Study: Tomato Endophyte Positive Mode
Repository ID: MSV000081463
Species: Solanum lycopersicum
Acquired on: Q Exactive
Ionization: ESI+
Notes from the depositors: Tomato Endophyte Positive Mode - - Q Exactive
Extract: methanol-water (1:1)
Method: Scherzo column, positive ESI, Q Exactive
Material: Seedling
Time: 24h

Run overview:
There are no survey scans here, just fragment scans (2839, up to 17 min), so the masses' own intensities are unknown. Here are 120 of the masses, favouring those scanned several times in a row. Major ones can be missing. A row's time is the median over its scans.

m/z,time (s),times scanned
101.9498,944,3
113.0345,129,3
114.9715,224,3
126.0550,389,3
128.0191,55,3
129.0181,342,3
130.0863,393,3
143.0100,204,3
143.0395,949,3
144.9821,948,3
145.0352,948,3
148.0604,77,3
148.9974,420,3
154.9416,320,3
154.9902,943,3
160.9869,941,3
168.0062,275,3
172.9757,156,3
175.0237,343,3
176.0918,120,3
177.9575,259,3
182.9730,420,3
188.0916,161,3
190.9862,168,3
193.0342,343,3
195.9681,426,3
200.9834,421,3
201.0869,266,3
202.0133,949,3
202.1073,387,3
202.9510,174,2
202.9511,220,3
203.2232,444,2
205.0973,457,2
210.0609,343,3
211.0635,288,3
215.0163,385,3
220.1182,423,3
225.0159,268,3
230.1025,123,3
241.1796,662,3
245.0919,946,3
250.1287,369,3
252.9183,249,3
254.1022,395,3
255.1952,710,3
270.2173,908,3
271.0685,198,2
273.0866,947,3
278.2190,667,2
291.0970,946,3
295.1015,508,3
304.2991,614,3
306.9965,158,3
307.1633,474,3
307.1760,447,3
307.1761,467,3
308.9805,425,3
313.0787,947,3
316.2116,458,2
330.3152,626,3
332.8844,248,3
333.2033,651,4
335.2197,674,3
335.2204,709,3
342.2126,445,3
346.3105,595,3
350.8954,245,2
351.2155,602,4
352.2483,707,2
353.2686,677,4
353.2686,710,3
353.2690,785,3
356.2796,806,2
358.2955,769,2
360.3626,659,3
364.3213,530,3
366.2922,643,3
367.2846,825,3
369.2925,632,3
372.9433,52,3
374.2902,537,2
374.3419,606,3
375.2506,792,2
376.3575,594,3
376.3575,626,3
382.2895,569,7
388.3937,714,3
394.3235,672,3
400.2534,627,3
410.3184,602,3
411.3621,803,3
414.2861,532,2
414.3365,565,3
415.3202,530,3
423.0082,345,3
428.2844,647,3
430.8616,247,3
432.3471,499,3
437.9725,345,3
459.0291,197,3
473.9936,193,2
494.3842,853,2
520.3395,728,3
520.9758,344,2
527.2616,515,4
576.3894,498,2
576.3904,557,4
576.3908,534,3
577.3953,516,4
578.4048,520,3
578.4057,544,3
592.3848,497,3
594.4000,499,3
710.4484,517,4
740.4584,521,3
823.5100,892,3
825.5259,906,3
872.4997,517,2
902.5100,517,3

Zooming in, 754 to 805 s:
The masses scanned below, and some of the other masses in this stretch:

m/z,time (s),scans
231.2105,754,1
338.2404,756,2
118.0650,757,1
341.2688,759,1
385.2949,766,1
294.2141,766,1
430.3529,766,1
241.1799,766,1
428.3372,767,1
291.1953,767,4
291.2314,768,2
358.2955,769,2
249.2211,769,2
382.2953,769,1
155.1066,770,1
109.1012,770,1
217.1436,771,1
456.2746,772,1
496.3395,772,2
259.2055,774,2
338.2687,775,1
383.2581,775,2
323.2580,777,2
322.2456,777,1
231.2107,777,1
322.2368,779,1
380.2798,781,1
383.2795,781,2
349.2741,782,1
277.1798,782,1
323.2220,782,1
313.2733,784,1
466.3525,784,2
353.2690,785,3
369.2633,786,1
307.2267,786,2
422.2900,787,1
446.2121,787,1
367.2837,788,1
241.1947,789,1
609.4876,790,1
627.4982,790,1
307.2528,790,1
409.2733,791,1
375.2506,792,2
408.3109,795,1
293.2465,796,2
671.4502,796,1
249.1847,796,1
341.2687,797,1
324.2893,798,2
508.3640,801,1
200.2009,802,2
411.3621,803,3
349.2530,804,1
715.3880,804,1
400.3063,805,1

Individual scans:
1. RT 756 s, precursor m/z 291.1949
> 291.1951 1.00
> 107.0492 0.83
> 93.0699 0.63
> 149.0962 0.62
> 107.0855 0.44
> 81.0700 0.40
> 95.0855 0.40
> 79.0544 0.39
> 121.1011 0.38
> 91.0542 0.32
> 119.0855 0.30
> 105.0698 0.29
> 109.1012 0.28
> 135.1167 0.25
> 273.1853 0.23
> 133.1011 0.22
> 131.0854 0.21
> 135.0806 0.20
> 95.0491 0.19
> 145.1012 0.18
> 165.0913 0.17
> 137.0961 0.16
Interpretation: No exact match. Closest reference: FA 18:4 ([M+H]+ 277.2162), shifted by +13.9793 (+O -H2). So [M+H]+ of C18H26O3. Reads as CH2 oxidized to a carbonyl. The formula is firmer than the structure.
Fragment ions:
79.0544 C6H7+
81.0700 C6H9+
91.0542 C7H7+
93.0699 C7H9+
95.0491 C6H7O+
95.0855 C7H11+
105.0698 C8H9+
107.0492 C7H7O+
107.0855 C8H11+
109.1012 C8H13+
119.0855 C9H11+
121.1011 C9H13+
131.0854 C10H11+
133.1011 C10H13+
135.0806 C9H11O+
135.1167 C10H15+
137.0961 C9H13O+
145.1012 C11H13+
149.0962 C10H13O+
165.0913 C10H13O2+
273.1853 C18H25O2+ (H2O lost)
291.1951 C18H27O3+ precursor

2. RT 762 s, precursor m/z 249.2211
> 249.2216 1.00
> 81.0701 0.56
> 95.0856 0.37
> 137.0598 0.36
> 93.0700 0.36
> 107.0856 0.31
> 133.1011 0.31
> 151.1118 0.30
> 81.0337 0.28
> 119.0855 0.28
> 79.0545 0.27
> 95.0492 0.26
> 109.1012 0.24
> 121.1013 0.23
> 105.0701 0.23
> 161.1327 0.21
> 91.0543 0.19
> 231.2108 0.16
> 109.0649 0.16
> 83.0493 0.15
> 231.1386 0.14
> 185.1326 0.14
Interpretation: Ion formula C17H29O+; adduct and structure open.
Fragment ions:
79.0545 C6H7+
81.0337 C5H5O+
81.0701 C6H9+
83.0493 C5H7O+
91.0543 C7H7+
93.0700 C7H9+
95.0492 C6H7O+
95.0856 C7H11+
105.0701 C8H9+
107.0856 C8H11+
109.0649 C7H9O+
109.1012 C8H13+
119.0855 C9H11+
121.1013 C9H13+
133.1011 C10H13+
151.1118 C10H15O+ (C7H14 lost)
161.1327 C12H17+ (C5H12O lost)
231.2108 C17H27+ (H2O lost)
249.2216 C17H29O+ precursor

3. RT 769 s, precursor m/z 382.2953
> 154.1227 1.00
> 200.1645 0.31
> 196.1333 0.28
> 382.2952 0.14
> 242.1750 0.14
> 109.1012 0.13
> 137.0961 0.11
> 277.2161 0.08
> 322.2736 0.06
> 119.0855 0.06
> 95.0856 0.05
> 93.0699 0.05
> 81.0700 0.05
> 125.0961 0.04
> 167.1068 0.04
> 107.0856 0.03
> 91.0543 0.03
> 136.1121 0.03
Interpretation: Ion formula C22H40NO4+; adduct and structure open.
Fragment ions:
81.0700 C6H9+
93.0699 C7H9+
95.0856 C7H11+
109.1012 C8H13+
119.0855 C9H11+
125.0961 C8H13O+
137.0961 C9H13O+
154.1227 C9H16NO+
196.1333 C11H18NO2+
200.1645 C11H22NO2+
242.1750 C13H24NO3+
277.2161 C18H29O2+
322.2736 C20H36NO2+ (C2H4O2 lost)
382.2952 C22H40NO4+ precursor

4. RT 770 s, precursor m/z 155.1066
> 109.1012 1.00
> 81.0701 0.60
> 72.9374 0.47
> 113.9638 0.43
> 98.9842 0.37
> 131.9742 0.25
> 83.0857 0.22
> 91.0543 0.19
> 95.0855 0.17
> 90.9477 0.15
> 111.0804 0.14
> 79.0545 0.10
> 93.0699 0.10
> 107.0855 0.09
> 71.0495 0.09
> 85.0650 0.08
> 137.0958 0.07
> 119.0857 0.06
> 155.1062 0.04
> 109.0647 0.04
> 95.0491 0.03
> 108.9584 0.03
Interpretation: Likely formula C9H14O2 ([M+H]+, ion C9H15O2+).
Fragment ions:
71.0495 C4H7O+ (C5H8O lost)
79.0545 C6H7+ (C3H8O2 lost)
81.0701 C6H9+ (C3H6O2 lost)
83.0857 C6H11+ (C3H4O2 lost)
85.0650 C5H9O+ (C4H6O lost)
91.0543 C7H7+
93.0699 C7H9+ (C2H6O2 lost)
95.0855 C7H11+ (C2H4O2 lost)
107.0855 C8H11+ (CH4O2 lost)
109.0647 C7H9O+ (C2H6O lost)
109.1012 C8H13+ (CH2O2 lost)
111.0804 C7H11O+ (C2H4O lost)
119.0857 C9H11+ (2 H2O lost)
137.0958 C9H13O+ (H2O lost)
155.1062 C9H15O2+ precursor
Structure candidates for C9H14O2 [M+H]+, most likely first:
3-ethyl-2-ethylidenepentanedial, CC=C(C=O)C(CC)CC=O, p=6%
5,5-dimethyl-3-methylideneoxepan-2-one, C=C1CC(C)(C)CCOC1=O, p=3%
3-methylidene-4-propan-2-yloxan-2-one, C=C1C(=O)OCCC1C(C)C, p=3%
none of these, p=88%

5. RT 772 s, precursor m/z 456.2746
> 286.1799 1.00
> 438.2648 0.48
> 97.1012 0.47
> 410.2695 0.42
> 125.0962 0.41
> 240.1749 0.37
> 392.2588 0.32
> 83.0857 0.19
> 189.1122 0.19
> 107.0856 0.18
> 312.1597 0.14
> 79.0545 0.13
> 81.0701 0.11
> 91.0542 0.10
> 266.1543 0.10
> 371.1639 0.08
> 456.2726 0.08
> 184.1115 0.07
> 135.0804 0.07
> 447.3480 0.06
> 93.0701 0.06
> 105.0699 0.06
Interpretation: Ion formula C27H38NO5+; adduct and structure open.
Fragment ions:
79.0545 C6H7+
81.0701 C6H9+
83.0857 C6H11+
91.0542 C7H7+
93.0701 C7H9+
97.1012 C7H13+
105.0699 C8H9+
107.0856 C8H11+
125.0962 C8H13O+
135.0804 C9H11O+
184.1115 C13H14N+
189.1122 C9H17O4+
240.1749 C17H22N+
266.1543 C18H20NO+
286.1799 C18H24NO2+
312.1597 C19H22NO3+
392.2588 C26H34NO2+ (CH2O2 + H2O lost)
410.2695 C26H36NO3+ (CH2O2 lost)
438.2648 C27H36NO4+ (H2O lost)
456.2726 C27H38NO5+ precursor

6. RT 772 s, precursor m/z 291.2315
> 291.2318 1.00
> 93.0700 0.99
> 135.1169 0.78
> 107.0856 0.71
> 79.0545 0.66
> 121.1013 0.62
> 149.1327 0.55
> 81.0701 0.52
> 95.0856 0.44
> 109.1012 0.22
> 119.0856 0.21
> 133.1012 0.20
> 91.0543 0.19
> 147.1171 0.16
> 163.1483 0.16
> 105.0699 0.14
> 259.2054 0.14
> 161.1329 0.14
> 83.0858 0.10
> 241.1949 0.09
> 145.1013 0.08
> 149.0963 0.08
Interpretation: Ion formula C19H31O2+; adduct and structure open. Class: Fatty Acyls.
Fragment ions:
79.0545 C6H7+
81.0701 C6H9+
83.0858 C6H11+
91.0543 C7H7+
93.0700 C7H9+
95.0856 C7H11+
105.0699 C8H9+
107.0856 C8H11+
109.1012 C8H13+
119.0856 C9H11+
121.1013 C9H13+
133.1012 C10H13+
135.1169 C10H15+
145.1013 C11H13+
147.1171 C11H15+
149.0963 C10H13O+
149.1327 C11H17+
161.1329 C12H17+
163.1483 C12H19+
241.1949 C18H25+
259.2054 C18H27O+ (CH4O lost)
291.2318 C19H31O2+ precursor

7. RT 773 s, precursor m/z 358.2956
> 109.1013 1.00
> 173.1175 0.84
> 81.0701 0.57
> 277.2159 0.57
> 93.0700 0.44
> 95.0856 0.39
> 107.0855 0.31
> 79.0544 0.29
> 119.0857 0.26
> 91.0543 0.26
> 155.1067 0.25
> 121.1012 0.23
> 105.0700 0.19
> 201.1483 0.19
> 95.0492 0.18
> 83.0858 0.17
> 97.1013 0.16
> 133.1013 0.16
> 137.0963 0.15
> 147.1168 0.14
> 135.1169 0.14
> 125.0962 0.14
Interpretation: Tentative composition C20H40NO4+.
Fragment ions:
79.0544 C6H7+
81.0701 C6H9+
83.0858 C6H11+
91.0543 C7H7+
93.0700 C7H9+
95.0492 C6H7O+
95.0856 C7H11+
97.1013 C7H13+
105.0700 C8H9+
107.0855 C8H11+
109.1013 C8H13+
119.0857 C9H11+
121.1012 C9H13+
125.0962 C8H13O+
133.1013 C10H13+
135.1169 C10H15+
137.0963 C9H13O+
147.1168 C11H15+
155.1067 C9H15O2+
173.1175 C9H17O3+
201.1483 C11H21O3+
277.2159 C18H29O2+

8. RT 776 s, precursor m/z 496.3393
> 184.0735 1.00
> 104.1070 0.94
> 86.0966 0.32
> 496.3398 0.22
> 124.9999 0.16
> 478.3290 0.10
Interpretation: [M+H]+ of LPC 16:0, C24H50NO7P (rule-based lipid annotation). Branching and the place of the chain on the backbone are not determined.
Fragment ions:
86.0966 C5H12N+
104.1070 C5H14NO+
124.9999 C2H6O4P+
184.0735 C5H15NO4P+
478.3290 C24H49NO6P+ (H2O lost)
496.3398 C24H51NO7P+ precursor

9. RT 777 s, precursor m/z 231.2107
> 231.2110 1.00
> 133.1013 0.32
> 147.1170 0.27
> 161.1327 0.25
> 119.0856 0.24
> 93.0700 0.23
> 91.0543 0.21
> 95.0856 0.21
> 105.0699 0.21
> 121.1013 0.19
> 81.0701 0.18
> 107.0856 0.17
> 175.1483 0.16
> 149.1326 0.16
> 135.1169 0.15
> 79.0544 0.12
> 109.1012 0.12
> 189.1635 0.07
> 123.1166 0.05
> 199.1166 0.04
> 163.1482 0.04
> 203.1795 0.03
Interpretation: Ion formula C17H27+; adduct and structure open.
Fragment ions:
79.0544 C6H7+
81.0701 C6H9+
91.0543 C7H7+
93.0700 C7H9+
95.0856 C7H11+
105.0699 C8H9+
107.0856 C8H11+
109.1012 C8H13+
119.0856 C9H11+
121.1013 C9H13+
123.1166 C9H15+
133.1013 C10H13+ (C7H14 lost)
135.1169 C10H15+ (C7H12 lost)
147.1170 C11H15+ (C6H12 lost)
149.1326 C11H17+ (C6H10 lost)
161.1327 C12H17+ (C5H10 lost)
163.1482 C12H19+ (C5H8 lost)
175.1483 C13H19+ (C4H8 lost)
189.1635 C14H21+ (C3H6 lost)
203.1795 C15H23+ (C2H4 lost)
231.2110 C17H27+ precursor

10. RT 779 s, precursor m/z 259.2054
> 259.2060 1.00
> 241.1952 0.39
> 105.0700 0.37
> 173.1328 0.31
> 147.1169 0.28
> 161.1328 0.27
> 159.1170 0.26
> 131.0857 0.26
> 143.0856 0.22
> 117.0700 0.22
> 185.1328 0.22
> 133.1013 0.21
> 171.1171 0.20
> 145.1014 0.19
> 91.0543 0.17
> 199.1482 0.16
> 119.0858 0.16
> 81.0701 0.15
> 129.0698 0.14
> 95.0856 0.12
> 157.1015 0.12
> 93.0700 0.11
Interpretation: Ion formula C18H27O+; adduct and structure open. Class: Fatty Acyls.
Fragment ions:
81.0701 C6H9+
91.0543 C7H7+
93.0700 C7H9+
95.0856 C7H11+
105.0700 C8H9+
117.0700 C9H9+
119.0858 C9H11+
129.0698 C10H9+
131.0857 C10H11+
133.1013 C10H13+
143.0856 C11H11+
145.1014 C11H13+
147.1169 C11H15+
157.1015 C12H13+
159.1170 C12H15+
161.1328 C12H17+ (C6H10O lost)
171.1171 C13H15+ (C5H12O lost)
173.1328 C13H17+ (C5H10O lost)
185.1328 C14H17+ (C4H10O lost)
199.1482 C15H19+ (C3H8O lost)
241.1952 C18H25+ (H2O lost)
259.2060 C18H27O+ precursor

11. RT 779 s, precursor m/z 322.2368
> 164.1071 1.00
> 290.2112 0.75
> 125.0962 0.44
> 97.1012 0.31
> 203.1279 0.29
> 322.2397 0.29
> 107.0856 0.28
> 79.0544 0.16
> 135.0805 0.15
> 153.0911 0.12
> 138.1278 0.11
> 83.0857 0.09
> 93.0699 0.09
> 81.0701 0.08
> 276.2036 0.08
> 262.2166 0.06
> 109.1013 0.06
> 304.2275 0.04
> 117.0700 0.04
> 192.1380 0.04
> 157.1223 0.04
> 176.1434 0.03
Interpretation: Formula C19H31NO3 ([M+H]+), rings plus double bonds: 5. No structure assigned.
Fragment ions:
79.0544 C6H7+
81.0701 C6H9+
83.0857 C6H11+
93.0699 C7H9+
97.1012 C7H13+
107.0856 C8H11+
109.1013 C8H13+
125.0962 C8H13O+
135.0805 C9H11O+
138.1278 C9H16N+
153.0911 C9H13O2+
164.1071 C10H14NO+
262.2166 C17H28NO+ (C2H4O2 lost)
290.2112 C18H28NO2+ (CH4O lost)
322.2397 C19H32NO3+ precursor

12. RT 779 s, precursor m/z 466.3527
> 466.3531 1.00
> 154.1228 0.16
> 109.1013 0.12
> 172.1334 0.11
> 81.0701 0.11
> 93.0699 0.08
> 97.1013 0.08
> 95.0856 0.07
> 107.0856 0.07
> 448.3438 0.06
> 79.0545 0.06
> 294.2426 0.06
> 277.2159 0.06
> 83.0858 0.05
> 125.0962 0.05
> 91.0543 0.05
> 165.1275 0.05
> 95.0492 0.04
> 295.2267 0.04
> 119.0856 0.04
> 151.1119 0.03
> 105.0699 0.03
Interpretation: Tentative composition C27H48NO5+.
Fragment ions:
79.0545 C6H7+
81.0701 C6H9+
83.0858 C6H11+
91.0543 C7H7+
93.0699 C7H9+
95.0492 C6H7O+
95.0856 C7H11+
97.1013 C7H13+
105.0699 C8H9+
107.0856 C8H11+
109.1013 C8H13+
119.0856 C9H11+
125.0962 C8H13O+
151.1119 C10H15O+
154.1228 C9H16NO+
165.1275 C11H17O+
172.1334 C9H18NO2+
277.2159 C18H29O2+
294.2426 C18H32NO2+
295.2267 C18H31O3+
448.3438 C27H46NO4+ (H2O lost)
466.3531 C27H48NO5+ precursor

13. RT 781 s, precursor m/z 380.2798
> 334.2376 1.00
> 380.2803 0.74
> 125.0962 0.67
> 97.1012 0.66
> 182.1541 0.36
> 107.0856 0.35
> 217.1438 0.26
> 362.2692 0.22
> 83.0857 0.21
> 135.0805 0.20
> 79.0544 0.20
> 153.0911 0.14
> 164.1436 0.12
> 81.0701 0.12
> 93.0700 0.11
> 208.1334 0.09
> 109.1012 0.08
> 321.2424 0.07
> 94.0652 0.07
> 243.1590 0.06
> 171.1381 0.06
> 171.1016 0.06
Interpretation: Likely formula C22H37NO4 ([M+H]+, ion C22H38NO4+). Class: Fatty Acyls.
Fragment ions:
79.0544 C6H7+
81.0701 C6H9+
83.0857 C6H11+
93.0700 C7H9+
94.0652 C6H8N+
97.1012 C7H13+
107.0856 C8H11+
109.1012 C8H13+
125.0962 C8H13O+
135.0805 C9H11O+
153.0911 C9H13O2+
164.1436 C11H18N+
171.1016 C9H15O3+
171.1381 C10H19O2+
182.1541 C11H20NO+
208.1334 C12H18NO2+
217.1438 C11H21O4+
243.1590 C13H23O4+
321.2424 C20H33O3+ (C2H5NO lost)
334.2376 C20H32NO3+ (C2H6O lost)
362.2692 C22H36NO3+ (H2O lost)
380.2803 C22H38NO4+ precursor

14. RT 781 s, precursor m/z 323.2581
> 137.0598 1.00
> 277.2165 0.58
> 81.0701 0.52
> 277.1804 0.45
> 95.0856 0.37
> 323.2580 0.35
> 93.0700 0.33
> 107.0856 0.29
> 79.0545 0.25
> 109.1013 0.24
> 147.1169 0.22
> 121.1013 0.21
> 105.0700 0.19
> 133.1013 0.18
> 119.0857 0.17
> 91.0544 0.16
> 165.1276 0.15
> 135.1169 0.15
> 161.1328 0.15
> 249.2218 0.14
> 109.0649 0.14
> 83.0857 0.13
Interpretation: Ion formula C20H35O3+; adduct and structure open.
Fragment ions:
79.0545 C6H7+
81.0701 C6H9+
83.0857 C6H11+
91.0544 C7H7+
93.0700 C7H9+
95.0856 C7H11+
105.0700 C8H9+
107.0856 C8H11+
109.0649 C7H9O+
109.1013 C8H13+
119.0857 C9H11+
121.1013 C9H13+
133.1013 C10H13+
135.1169 C10H15+
137.0598 C8H9O2+
147.1169 C11H15+
161.1328 C12H17+
165.1276 C11H17O+
249.2218 C17H29O+ (C3H6O2 lost)
277.2165 C18H29O2+ (C2H6O lost)
323.2580 C20H35O3+ precursor

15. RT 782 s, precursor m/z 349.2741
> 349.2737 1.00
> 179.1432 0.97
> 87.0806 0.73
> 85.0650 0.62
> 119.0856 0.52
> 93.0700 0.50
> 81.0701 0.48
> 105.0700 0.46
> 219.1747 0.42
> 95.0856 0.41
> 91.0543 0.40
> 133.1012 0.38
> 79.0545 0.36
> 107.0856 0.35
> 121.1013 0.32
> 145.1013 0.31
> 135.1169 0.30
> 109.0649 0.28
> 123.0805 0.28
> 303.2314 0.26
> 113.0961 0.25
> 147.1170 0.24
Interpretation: Ion formula C22H37O3+; adduct and structure open.
Fragment ions:
79.0545 C6H7+
81.0701 C6H9+
85.0650 C5H9O+
87.0806 C5H11O+
91.0543 C7H7+
93.0700 C7H9+
95.0856 C7H11+
105.0700 C8H9+
107.0856 C8H11+
109.0649 C7H9O+
113.0961 C7H13O+
119.0856 C9H11+
121.1013 C9H13+
123.0805 C8H11O+
133.1012 C10H13+
135.1169 C10H15+
145.1013 C11H13+
147.1170 C11H15+
179.1432 C12H19O+
219.1747 C15H23O+
303.2314 C20H31O2+ (C2H6O lost)
349.2737 C22H37O3+ precursor

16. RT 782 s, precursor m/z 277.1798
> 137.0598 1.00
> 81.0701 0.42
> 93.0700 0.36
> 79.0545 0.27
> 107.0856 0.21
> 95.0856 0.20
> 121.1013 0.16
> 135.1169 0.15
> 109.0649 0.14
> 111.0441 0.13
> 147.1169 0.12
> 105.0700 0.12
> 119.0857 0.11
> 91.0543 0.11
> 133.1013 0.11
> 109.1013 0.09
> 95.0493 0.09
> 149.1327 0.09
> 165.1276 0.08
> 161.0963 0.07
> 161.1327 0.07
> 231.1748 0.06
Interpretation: Ion formula C17H25O3+; adduct and structure open.
Fragment ions:
79.0545 C6H7+
81.0701 C6H9+
91.0543 C7H7+
93.0700 C7H9+
95.0493 C6H7O+
95.0856 C7H11+
105.0700 C8H9+
107.0856 C8H11+
109.0649 C7H9O+
109.1013 C8H13+
111.0441 C6H7O2+
119.0857 C9H11+
121.1013 C9H13+
133.1013 C10H13+
135.1169 C10H15+
137.0598 C8H9O2+
147.1169 C11H15+
149.1327 C11H17+
161.0963 C11H13O+
161.1327 C12H17+
165.1276 C11H17O+
231.1748 C16H23O+ (CH2O2 lost)

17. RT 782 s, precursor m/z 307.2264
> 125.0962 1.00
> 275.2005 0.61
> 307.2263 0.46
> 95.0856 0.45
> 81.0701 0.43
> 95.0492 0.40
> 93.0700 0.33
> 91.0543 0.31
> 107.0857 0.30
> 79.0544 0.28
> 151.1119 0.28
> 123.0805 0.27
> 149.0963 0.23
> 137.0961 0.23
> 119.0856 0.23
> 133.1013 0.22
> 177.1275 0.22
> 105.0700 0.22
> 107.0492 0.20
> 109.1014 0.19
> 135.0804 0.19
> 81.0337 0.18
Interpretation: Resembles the [M+H-H2O]+ spectrum of FA 18:3;O2 (m/z 293.2111); the precursor differs by +CH2. Ion formula C19H31O3+. Treat the relationship as a lead only.
Fragment ions:
79.0544 C6H7+
81.0337 C5H5O+
81.0701 C6H9+
91.0543 C7H7+
93.0700 C7H9+
95.0492 C6H7O+
95.0856 C7H11+
105.0700 C8H9+
107.0492 C7H7O+
107.0857 C8H11+
109.1014 C8H13+
119.0856 C9H11+
123.0805 C8H11O+
125.0962 C8H13O+
133.1013 C10H13+
135.0804 C9H11O+
137.0961 C9H13O+
149.0963 C10H13O+
151.1119 C10H15O+
177.1275 C12H17O+
275.2005 C18H27O2+ (CH4O lost)
307.2263 C19H31O3+ precursor

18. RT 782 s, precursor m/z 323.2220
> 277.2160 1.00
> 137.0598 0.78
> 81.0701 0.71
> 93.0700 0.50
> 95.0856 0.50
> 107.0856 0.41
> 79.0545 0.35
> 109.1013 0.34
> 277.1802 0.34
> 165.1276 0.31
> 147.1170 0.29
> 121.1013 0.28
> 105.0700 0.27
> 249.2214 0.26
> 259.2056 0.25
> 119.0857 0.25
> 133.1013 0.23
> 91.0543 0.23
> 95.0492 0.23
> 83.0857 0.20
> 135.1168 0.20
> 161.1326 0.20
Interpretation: Level 3: related to FA 18:3;O, with +CO (+27.9949 Da). Formula C19H30O4, [M+H]+. Treat the relationship as a lead only.
Fragment ions:
79.0545 C6H7+
81.0701 C6H9+
83.0857 C6H11+
91.0543 C7H7+
93.0700 C7H9+
95.0492 C6H7O+
95.0856 C7H11+
105.0700 C8H9+
107.0856 C8H11+
109.1013 C8H13+
119.0857 C9H11+
121.1013 C9H13+
133.1013 C10H13+
135.1168 C10H15+
137.0598 C8H9O2+
147.1170 C11H15+
161.1326 C12H17+
165.1276 C11H17O+
249.2214 C17H29O+ (C2H2O3 lost)
259.2056 C18H27O+ (CH2O2 + H2O lost)
277.2160 C18H29O2+ (CH2O2 lost)

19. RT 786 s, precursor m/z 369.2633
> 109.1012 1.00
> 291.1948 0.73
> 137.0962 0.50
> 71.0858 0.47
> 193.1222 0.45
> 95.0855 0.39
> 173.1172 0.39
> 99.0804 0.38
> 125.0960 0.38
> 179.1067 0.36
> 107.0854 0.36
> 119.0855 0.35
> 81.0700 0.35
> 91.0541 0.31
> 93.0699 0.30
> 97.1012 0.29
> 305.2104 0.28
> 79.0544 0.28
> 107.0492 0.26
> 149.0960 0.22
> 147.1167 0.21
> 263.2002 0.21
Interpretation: Ion formula C21H37O5+; adduct and structure open.
Fragment ions:
71.0858 C5H11+
79.0544 C6H7+
81.0700 C6H9+
91.0541 C7H7+
93.0699 C7H9+
95.0855 C7H11+
97.1012 C7H13+
99.0804 C6H11O+
107.0492 C7H7O+
107.0854 C8H11+
109.1012 C8H13+
119.0855 C9H11+
125.0960 C8H13O+
137.0962 C9H13O+
147.1167 C11H15+
149.0960 C10H13O+
173.1172 C9H17O3+
179.1067 C11H15O2+
193.1222 C12H17O2+
263.2002 C17H27O2+
291.1948 C18H27O3+
305.2104 C19H29O3+

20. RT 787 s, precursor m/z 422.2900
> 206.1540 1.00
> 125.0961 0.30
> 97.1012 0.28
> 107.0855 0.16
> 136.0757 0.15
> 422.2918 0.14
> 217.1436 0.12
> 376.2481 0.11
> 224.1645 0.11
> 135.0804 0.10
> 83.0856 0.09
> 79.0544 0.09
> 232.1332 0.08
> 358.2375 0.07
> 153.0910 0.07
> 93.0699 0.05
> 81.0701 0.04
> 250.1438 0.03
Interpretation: Ion formula C24H40NO5+; adduct and structure open.
Fragment ions:
79.0544 C6H7+
81.0701 C6H9+
83.0856 C6H11+
93.0699 C7H9+
97.1012 C7H13+
107.0855 C8H11+
125.0961 C8H13O+
135.0804 C9H11O+
136.0757 C8H10NO+
153.0910 C9H13O2+
206.1540 C13H20NO+
217.1436 C11H21O4+
224.1645 C13H22NO2+
232.1332 C14H18NO2+
358.2375 C22H32NO3+
376.2481 C22H34NO4+ (C2H6O lost)
422.2918 C24H40NO5+ precursor

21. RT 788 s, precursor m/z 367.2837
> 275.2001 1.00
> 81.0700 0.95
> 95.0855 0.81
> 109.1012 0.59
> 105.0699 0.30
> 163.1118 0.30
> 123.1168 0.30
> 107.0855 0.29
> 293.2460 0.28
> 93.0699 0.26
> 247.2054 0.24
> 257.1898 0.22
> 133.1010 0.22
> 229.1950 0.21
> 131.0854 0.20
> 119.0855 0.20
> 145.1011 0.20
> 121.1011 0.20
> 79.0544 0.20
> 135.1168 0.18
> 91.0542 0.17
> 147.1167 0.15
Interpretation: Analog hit: FA 18:2;O3 | [M+H-H2O]+ | delta +56.0626 | +C4H8. That gives C22H39O4+. Reads as C4H8 more (longer chain). The formula is firmer than the structure.
Fragment ions:
79.0544 C6H7+
81.0700 C6H9+
91.0542 C7H7+
93.0699 C7H9+
95.0855 C7H11+
105.0699 C8H9+
107.0855 C8H11+
109.1012 C8H13+
119.0855 C9H11+
121.1011 C9H13+
123.1168 C9H15+
131.0854 C10H11+
133.1010 C10H13+
135.1168 C10H15+
145.1011 C11H13+
147.1167 C11H15+
163.1118 C11H15O+

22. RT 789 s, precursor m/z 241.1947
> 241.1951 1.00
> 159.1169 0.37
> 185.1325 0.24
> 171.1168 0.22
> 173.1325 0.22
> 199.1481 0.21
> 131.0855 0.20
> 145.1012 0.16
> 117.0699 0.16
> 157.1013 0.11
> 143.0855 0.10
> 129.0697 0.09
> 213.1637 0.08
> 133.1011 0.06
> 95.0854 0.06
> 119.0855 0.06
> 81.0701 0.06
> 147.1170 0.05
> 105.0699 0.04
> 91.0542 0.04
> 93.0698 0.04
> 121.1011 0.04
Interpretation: Ion formula C18H25+; adduct and structure open.
Fragment ions:
81.0701 C6H9+
91.0542 C7H7+
93.0698 C7H9+
95.0854 C7H11+
105.0699 C8H9+
117.0699 C9H9+
119.0855 C9H11+
121.1011 C9H13+
129.0697 C10H9+
131.0855 C10H11+
133.1011 C10H13+
143.0855 C11H11+ (C7H14 lost)
145.1012 C11H13+ (C7H12 lost)
147.1170 C11H15+ (C7H10 lost)
157.1013 C12H13+ (C6H12 lost)
159.1169 C12H15+ (C6H10 lost)
171.1168 C13H15+ (C5H10 lost)
173.1325 C13H17+ (C5H8 lost)
185.1325 C14H17+ (C4H8 lost)
199.1481 C15H19+ (C3H6 lost)
213.1637 C16H21+ (C2H4 lost)
241.1951 C18H25+ precursor

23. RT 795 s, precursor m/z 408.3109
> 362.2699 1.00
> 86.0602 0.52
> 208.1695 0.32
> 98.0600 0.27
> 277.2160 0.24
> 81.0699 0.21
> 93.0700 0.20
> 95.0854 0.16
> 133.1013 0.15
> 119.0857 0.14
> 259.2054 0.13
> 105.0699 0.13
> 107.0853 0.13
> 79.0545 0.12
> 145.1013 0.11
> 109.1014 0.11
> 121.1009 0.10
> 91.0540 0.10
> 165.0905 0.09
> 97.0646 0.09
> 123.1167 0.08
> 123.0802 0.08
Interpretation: Ion formula C24H42NO4+; adduct and structure open.
Fragment ions:
79.0545 C6H7+
81.0699 C6H9+
86.0602 C4H8NO+
91.0540 C7H7+
93.0700 C7H9+
95.0854 C7H11+
97.0646 C6H9O+
98.0600 C5H8NO+
105.0699 C8H9+
107.0853 C8H11+
109.1014 C8H13+
119.0857 C9H11+
121.1009 C9H13+
123.0802 C8H11O+
123.1167 C9H15+
133.1013 C10H13+
145.1013 C11H13+
165.0905 C10H13O2+
208.1695 C13H22NO+
259.2054 C18H27O+
277.2160 C18H29O2+
362.2699 C22H36NO3+ (C2H6O lost)

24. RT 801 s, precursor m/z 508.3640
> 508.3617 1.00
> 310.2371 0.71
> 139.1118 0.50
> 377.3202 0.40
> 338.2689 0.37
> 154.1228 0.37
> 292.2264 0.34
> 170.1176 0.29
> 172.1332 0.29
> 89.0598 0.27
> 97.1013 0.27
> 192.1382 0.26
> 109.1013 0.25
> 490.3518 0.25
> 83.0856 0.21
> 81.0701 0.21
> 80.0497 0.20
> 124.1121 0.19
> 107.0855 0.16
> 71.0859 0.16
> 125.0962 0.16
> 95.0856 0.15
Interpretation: Tentative composition C29H50NO6+.
Fragment ions:
71.0859 C5H11+
80.0497 C5H6N+
81.0701 C6H9+
83.0856 C6H11+
95.0856 C7H11+
97.1013 C7H13+
107.0855 C8H11+
109.1013 C8H13+
124.1121 C8H14N+
125.0962 C8H13O+
139.1118 C9H15O+
154.1228 C9H16NO+
170.1176 C9H16NO2+
172.1332 C9H18NO2+
192.1382 C12H18NO+
292.2264 C18H30NO2+
310.2371 C18H32NO3+
338.2689 C20H36NO3+
377.3202 C28H41+
490.3518 C29H48NO5+ (H2O lost)
508.3617 C29H50NO6+ precursor

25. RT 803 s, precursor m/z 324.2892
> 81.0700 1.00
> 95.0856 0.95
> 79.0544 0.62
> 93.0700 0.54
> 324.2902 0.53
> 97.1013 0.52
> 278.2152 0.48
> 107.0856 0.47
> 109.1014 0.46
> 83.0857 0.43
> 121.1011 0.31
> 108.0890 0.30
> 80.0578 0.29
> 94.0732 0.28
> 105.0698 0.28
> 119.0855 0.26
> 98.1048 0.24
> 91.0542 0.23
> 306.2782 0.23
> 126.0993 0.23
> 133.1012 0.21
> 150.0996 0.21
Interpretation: Likely formula C20H37NO2 ([M+H]+, ion C20H38NO2+).
Fragment ions:
79.0544 C6H7+
81.0700 C6H9+
83.0857 C6H11+
91.0542 C7H7+
93.0700 C7H9+
95.0856 C7H11+
97.1013 C7H13+
105.0698 C8H9+
107.0856 C8H11+
109.1014 C8H13+
119.0855 C9H11+
121.1011 C9H13+
133.1012 C10H13+
306.2782 C20H36NO+ (H2O lost)
324.2902 C20H38NO2+ precursor

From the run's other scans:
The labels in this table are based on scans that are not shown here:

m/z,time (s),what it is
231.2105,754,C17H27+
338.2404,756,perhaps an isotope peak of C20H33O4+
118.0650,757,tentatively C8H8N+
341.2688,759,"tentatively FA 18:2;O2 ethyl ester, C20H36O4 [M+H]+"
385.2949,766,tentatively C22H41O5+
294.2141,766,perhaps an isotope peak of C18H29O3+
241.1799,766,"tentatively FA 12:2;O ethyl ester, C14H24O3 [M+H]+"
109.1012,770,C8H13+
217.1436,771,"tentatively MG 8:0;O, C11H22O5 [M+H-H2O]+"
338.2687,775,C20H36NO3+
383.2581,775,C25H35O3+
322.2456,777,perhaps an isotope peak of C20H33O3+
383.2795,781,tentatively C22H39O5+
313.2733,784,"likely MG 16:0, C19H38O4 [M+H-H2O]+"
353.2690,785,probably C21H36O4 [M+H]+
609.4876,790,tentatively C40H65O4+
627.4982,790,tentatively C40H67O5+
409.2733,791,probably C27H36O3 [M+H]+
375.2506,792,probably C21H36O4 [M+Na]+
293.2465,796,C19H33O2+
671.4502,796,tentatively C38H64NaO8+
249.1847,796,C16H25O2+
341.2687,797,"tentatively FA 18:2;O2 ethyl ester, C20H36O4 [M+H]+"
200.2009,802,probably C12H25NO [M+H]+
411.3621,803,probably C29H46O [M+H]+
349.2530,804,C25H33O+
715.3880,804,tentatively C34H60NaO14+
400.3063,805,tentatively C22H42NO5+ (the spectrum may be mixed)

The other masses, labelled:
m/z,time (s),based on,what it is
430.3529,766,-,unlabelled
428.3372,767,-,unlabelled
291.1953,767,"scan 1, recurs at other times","probably C18H26O3 [M+H]+ (perhaps background, or a peak's tail)"
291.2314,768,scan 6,C19H31O2+
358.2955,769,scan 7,tentatively C20H40NO4+
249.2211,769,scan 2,C17H29O+
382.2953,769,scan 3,C22H40NO4+
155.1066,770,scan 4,probably C9H14O2 [M+H]+
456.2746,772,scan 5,C27H38NO5+
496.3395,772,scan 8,"LPC 16:0, C24H50NO7P [M+H]+"
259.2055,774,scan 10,C18H27O+
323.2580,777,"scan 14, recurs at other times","C20H35O3+ (perhaps background, or a peak's tail)"
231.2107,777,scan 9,C17H27+
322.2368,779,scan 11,probably C19H31NO3 [M+H]+
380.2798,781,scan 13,probably C22H37NO4 [M+H]+
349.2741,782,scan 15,C22H37O3+
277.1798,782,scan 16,C17H25O3+
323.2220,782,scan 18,probably C19H30O4 [M+H]+
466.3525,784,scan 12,tentatively C27H48NO5+
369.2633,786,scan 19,C21H37O5+
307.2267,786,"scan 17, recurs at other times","C19H31O3+ (perhaps background, or a peak's tail)"
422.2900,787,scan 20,C24H40NO5+
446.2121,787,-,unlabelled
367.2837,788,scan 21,C22H39O4+
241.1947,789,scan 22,C18H25+
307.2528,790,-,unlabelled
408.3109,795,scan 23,C24H42NO4+
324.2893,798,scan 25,probably C20H37NO2 [M+H]+
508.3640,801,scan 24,tentatively C29H50NO6+